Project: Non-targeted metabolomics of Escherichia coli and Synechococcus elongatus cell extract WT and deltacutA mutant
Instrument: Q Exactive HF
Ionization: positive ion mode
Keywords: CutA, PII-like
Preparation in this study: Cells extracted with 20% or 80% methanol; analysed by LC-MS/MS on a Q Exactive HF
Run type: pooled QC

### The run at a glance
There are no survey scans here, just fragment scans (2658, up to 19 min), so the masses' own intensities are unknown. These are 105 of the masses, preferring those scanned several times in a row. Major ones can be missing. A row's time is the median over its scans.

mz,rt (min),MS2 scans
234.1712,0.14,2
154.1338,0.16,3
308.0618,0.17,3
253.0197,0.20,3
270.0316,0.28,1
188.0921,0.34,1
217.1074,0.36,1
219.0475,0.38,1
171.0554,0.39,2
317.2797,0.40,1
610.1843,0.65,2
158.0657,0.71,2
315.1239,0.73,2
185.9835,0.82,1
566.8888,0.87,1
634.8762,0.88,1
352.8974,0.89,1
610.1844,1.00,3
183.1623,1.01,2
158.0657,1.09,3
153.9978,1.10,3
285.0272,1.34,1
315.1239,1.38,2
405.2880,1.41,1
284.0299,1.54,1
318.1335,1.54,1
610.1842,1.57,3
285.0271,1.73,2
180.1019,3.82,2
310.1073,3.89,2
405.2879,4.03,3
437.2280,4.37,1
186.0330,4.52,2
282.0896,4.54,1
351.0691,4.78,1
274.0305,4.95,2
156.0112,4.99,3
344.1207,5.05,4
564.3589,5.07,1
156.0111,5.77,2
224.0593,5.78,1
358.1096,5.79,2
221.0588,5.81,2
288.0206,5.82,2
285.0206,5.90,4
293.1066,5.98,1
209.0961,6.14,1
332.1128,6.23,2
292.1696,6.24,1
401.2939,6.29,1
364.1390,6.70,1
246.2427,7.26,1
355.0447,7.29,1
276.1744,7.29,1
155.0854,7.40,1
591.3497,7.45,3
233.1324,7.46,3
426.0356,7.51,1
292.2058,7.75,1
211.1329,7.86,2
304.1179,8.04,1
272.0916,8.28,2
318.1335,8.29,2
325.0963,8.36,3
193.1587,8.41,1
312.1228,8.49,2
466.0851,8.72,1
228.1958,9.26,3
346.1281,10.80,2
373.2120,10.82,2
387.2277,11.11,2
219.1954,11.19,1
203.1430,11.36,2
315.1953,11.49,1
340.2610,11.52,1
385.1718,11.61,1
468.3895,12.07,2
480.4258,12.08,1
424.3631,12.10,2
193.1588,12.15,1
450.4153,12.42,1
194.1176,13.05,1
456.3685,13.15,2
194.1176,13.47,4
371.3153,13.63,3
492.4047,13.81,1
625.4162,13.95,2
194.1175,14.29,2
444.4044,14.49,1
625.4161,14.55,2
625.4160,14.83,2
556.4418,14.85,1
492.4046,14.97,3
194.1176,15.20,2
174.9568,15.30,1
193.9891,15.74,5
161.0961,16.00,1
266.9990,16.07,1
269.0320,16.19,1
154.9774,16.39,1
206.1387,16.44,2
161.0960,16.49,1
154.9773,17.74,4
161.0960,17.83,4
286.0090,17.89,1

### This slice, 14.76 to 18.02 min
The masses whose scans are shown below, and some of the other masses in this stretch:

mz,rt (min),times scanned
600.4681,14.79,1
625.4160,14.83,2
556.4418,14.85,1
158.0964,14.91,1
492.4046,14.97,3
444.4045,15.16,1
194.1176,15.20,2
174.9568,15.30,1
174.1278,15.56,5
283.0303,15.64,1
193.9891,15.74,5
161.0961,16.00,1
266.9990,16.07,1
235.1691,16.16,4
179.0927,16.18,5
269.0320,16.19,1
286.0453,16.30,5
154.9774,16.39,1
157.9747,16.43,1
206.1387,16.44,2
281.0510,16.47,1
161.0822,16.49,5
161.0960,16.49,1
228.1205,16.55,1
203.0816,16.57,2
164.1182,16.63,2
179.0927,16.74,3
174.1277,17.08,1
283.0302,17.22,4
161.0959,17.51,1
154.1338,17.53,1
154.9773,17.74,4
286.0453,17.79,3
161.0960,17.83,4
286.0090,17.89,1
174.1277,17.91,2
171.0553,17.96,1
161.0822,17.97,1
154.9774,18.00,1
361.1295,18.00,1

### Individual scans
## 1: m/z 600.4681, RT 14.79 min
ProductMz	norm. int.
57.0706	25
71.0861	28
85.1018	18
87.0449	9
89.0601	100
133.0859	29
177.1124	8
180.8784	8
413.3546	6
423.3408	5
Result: [M+NH4]+ of Polidocanol (C30H62O10); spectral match. C(CCCCCCCC)CCCOCCOCCOCCOCCOCCOCCOCCOCCOCCO Chain isomers are possible.
Peaks:
177.1124: C8H17O4+
133.0859: C6H13O3+
89.0601: C4H9O2+
85.1018: C6H13+
71.0861: C5H11+
57.0706: C4H9+

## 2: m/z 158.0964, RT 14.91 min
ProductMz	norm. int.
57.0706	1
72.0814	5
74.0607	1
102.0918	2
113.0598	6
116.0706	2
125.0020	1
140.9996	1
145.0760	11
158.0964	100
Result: Tentative composition C11H12N+. May be an in-source fragment.

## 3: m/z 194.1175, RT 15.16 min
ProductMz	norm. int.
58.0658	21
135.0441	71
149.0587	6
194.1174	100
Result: C11H16NO2+; most likely C11H15NO2 as [M+H]+. No structure assigned. (p = 0.94).
Peaks:
194.1174: C11H16NO2+ (precursor)
135.0441: C8H7O2+ (C3H9N lost)
58.0658: C3H8N+
Structure candidates for C11H15NO2 [M+H]+, most likely first:
1,3-Benzodioxolylbutanamine, CCC(N)Cc1ccc2c(c1)OCO2: 7%
CNC(C)Cc1cccc(C(=O)O)c1 (in silico): 3%
3-[[ethyl(methyl)amino]methyl]benzoic acid, CCN(C)Cc1cccc(C(=O)O)c1: 3%
not listed: 87%

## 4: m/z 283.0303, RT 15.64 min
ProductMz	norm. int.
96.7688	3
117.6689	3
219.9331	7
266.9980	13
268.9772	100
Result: Likely inorganic or metal-containing ion. A better scan would help confirm this. (p = 0.78)

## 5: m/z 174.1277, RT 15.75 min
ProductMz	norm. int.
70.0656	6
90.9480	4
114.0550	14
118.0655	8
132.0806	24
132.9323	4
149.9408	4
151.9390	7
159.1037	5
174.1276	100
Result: C12H16N+; most likely C12H15N as [M+H]+. No structure assigned. A better scan would help confirm this. (p = 0.87).
Peaks:
174.1276: C12H16N+ (precursor)
159.1037: C11H13N+•
132.0806: C9H10N+ (C3H6 lost)
118.0655: C8H8N+ (C4H8 lost)
70.0656: C4H8N+
Structure candidates for C12H15N [M+H]+, most likely first:
2,2,4-Trimethyl-1,2-dihydroquinoline, CC1=CC(C)(C)Nc2ccccc21: 15%
6,6-dimethyl-7-methylidene-5,8-dihydroquinoline, C=C1Cc2ncccc2CC1(C)C: 3%
not listed: 82%

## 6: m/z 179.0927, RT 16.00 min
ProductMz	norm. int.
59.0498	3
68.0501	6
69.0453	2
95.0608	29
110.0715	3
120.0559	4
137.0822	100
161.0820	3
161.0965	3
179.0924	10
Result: The ion is C8H11N4O+. (p = 1.00).
Peaks:
179.0924: C8H11N4O+ (precursor)
137.0822: C6H9N4+ (C2H2O lost)
120.0559: C6H6N3+ (C2H5NO lost)
95.0608: C5H7N2+ (C3H4N2O lost)
68.0501: C4H6N+

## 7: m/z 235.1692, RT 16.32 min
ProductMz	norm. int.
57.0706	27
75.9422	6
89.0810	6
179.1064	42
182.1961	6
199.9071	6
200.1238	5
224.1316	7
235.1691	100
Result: C15H23O2+; most likely C15H22O2 as [M+H]+. No structure assigned. (p = 0.97).
Peaks:
235.1691: C15H23O2+ (precursor)
179.1064: C11H15O2+ (C4H8 lost)
57.0706: C4H9+
Structure candidates for C15H22O2 [M+H]+, most likely first:
3,5-Ditert-butyl-4-hydroxybenzaldehyde, CC(C)(C)c1cc(C=O)cc(C(C)(C)C)c1O: 31%
3,5-Di-tert-butylsalicylaldehyde, CC(C)(C)c1cc(C=O)c(O)c(C(C)(C)C)c1: 11%
not listed: 58%

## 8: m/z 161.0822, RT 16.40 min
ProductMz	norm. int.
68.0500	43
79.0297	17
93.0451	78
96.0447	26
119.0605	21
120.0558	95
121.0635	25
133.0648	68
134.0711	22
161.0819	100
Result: The ion is C8H9N4+. (p = 1.00).
Peaks:
161.0819: C8H9N4+ (precursor)
121.0635: C6H7N3+•
120.0558: C6H6N3+ (C2H3N lost)
119.0605: C7H7N2+ (CH2N2 lost)
93.0451: C5H5N2+ (C3H4N2 lost)
79.0297: C4H3N2+ (C4H6N2 lost)
68.0500: C4H6N+ (C4H3N3 lost)

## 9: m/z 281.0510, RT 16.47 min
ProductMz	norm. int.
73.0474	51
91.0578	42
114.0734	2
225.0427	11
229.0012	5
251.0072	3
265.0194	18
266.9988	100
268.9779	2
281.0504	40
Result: Likely siloxane background ion. (p = 0.95)

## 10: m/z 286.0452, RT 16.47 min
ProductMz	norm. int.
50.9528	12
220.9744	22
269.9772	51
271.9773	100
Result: Likely inorganic or metal-containing ion. (p = 0.65)

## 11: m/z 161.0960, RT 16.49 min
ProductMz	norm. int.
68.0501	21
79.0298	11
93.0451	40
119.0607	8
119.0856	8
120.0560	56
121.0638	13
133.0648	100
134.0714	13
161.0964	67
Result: Tentative composition C11H13O+.

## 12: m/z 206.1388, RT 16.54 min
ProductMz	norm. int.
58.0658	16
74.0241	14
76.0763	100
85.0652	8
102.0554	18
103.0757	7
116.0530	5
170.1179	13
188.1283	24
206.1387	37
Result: Putatively Dexpanthenol (C9H19NO4, [M+H]+): CC(C)(CO)C(O)C(=O)NCCCO.
Peaks:
206.1387: C9H20NO4+ (precursor)
188.1283: C9H18NO3+ (H2O lost)
170.1179: C9H16NO2+ (2 H2O lost)
103.0757: C5H11O2+ (*C(O)C(C)(C)CO)
102.0554: C4H8NO2+ (*C(=O)NCCCO)
85.0652: C5H9O+
76.0763: C3H10NO+
74.0241: C2H4NO2+
58.0658: C3H8N+

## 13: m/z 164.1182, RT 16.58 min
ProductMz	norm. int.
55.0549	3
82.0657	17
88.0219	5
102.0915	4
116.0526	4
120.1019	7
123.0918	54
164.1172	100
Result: The ion is C9H14N3+. (p = 1.00).
Peaks:
164.1172: C9H14N3+ (precursor)
123.0918: C7H11N2+ (C2H3N lost)
82.0657: C5H8N+ (C4H6N2 lost)
55.0549: C4H7+

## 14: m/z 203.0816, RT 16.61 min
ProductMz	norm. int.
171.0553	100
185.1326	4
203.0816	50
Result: The ion is C11H11N2O2+. (p = 0.99).
Peaks:
203.0816: C11H11N2O2+ (precursor)
171.0553: C10H7N2O+ (CH4O lost)

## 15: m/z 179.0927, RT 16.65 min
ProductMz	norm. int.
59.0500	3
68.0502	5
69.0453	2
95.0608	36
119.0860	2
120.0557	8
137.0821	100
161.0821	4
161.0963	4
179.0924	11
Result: C8H11N4O+; most likely C8H10N4O as [M+H]+. No structure assigned. (p = 0.91).
Peaks:
179.0924: C8H11N4O+ (precursor)
161.0821: C8H9N4+ (H2O lost)
137.0821: C6H9N4+ (C2H2O lost)
120.0557: C6H6N3+ (C2H5NO lost)
95.0608: C5H7N2+ (C3H4N2O lost)
68.0502: C4H6N+

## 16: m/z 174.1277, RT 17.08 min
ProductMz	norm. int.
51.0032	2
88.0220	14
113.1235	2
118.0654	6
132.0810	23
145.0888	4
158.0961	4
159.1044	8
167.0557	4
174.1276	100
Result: Likely 2,2,4-Trimethyl-1,2-dihydroquinoline, CC1=CC(C)(C)Nc2ccccc21 (C12H15N, [M+H]+). (p = 0.83).
Peaks:
174.1276: C12H16N+ (precursor)
159.1044: C11H13N+•
158.0961: C11H12N+ (CH4 lost)
145.0888: C10H11N+•
132.0810: C9H10N+ (C3H6 lost)
118.0654: C8H8N+ (C4H8 lost)
Structure candidates for C12H15N [M+H]+, most likely first:
2,2,4-Trimethyl-1,2-dihydroquinoline, CC1=CC(C)(C)Nc2ccccc21: 83%
not listed: 17%

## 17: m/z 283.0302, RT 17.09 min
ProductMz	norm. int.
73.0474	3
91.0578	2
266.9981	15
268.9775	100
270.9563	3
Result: Likely inorganic or metal-containing ion. (p = 0.80)

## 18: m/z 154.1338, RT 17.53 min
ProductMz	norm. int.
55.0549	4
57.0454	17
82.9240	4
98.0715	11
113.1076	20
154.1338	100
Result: The ion is C8H16N3+. (p = 0.98).
Peaks:
154.1338: C8H16N3+ (precursor)
113.1076: C6H13N2+ (C2H3N lost)
98.0715: C4H8N3+ (C4H8 lost)
57.0454: C2H5N2+ (C6H11N lost)
55.0549: C4H7+ (C4H9N3 lost)

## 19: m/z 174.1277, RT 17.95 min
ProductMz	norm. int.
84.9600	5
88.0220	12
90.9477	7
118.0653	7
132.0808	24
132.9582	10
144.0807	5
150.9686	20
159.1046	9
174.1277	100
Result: C12H16N+; most likely C12H15N as [M+H]+. No structure assigned.

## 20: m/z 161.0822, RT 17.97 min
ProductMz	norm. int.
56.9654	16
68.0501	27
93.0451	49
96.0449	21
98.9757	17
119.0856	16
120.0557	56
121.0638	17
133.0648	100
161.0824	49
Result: Tentative composition C8H9N4+.

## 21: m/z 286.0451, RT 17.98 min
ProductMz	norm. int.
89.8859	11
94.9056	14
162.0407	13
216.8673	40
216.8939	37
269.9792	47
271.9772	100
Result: Likely inorganic or metal-containing ion. (p = 0.65)

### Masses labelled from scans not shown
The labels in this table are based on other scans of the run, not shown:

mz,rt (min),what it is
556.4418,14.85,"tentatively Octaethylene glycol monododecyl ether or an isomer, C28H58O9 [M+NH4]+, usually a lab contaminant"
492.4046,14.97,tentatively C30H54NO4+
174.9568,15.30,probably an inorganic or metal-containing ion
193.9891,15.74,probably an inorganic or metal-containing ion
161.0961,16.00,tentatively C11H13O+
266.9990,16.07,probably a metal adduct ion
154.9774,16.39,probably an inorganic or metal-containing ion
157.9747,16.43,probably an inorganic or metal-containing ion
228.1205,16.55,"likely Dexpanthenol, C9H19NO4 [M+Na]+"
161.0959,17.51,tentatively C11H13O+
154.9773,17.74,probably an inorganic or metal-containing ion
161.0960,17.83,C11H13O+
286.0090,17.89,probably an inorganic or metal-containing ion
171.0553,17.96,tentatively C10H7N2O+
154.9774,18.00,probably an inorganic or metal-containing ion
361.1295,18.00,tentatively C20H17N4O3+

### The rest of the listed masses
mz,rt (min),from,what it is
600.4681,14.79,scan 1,"putatively Polidocanol or an isomer, C30H62O10 [M+NH4]+, usually a lab contaminant"
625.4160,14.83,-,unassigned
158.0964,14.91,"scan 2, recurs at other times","tentatively C11H12N+ (perhaps background, or a peak's tail)"
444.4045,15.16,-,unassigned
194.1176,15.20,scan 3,probably C11H15NO2 [M+H]+
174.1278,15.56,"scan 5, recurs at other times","probably C12H15N [M+H]+ (perhaps background, or a peak's tail)"
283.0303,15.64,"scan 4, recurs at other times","probably an inorganic or metal-containing ion (perhaps background, or a peak's tail)"
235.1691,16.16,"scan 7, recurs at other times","probably C15H22O2 [M+H]+ (perhaps background, or a peak's tail)"
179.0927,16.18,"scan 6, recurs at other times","C8H11N4O+ (perhaps background, or a peak's tail)"
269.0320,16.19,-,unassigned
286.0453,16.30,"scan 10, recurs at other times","probably an inorganic or metal-containing ion (perhaps background, or a peak's tail)"
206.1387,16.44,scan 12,"putatively Dexpanthenol, C9H19NO4 [M+H]+"
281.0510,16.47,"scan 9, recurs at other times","probably a siloxane background ion (perhaps background, or a peak's tail)"
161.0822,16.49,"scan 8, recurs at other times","C8H9N4+ (perhaps background, or a peak's tail)"
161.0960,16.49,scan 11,tentatively C11H13O+
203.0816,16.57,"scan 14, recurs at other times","C11H11N2O2+ (perhaps background, or a peak's tail)"
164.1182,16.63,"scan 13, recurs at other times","C9H14N3+ (perhaps background, or a peak's tail)"
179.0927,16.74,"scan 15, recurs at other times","probably C8H10N4O [M+H]+ (perhaps background, or a peak's tail)"
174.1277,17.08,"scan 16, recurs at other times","likely 2,2,4-Trimethyl-1,2-dihydroquinoline, C12H15N [M+H]+, usually a lab contaminant (perhaps background, or a peak's tail)"
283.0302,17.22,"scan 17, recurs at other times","probably an inorganic or metal-containing ion (perhaps background, or a peak's tail)"
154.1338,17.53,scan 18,C8H16N3+
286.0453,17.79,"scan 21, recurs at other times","probably an inorganic or metal-containing ion (perhaps background, or a peak's tail)"
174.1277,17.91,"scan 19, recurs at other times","probably C12H15N [M+H]+ (perhaps background, or a peak's tail)"
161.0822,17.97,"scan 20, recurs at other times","tentatively C8H9N4+ (perhaps background, or a peak's tail)"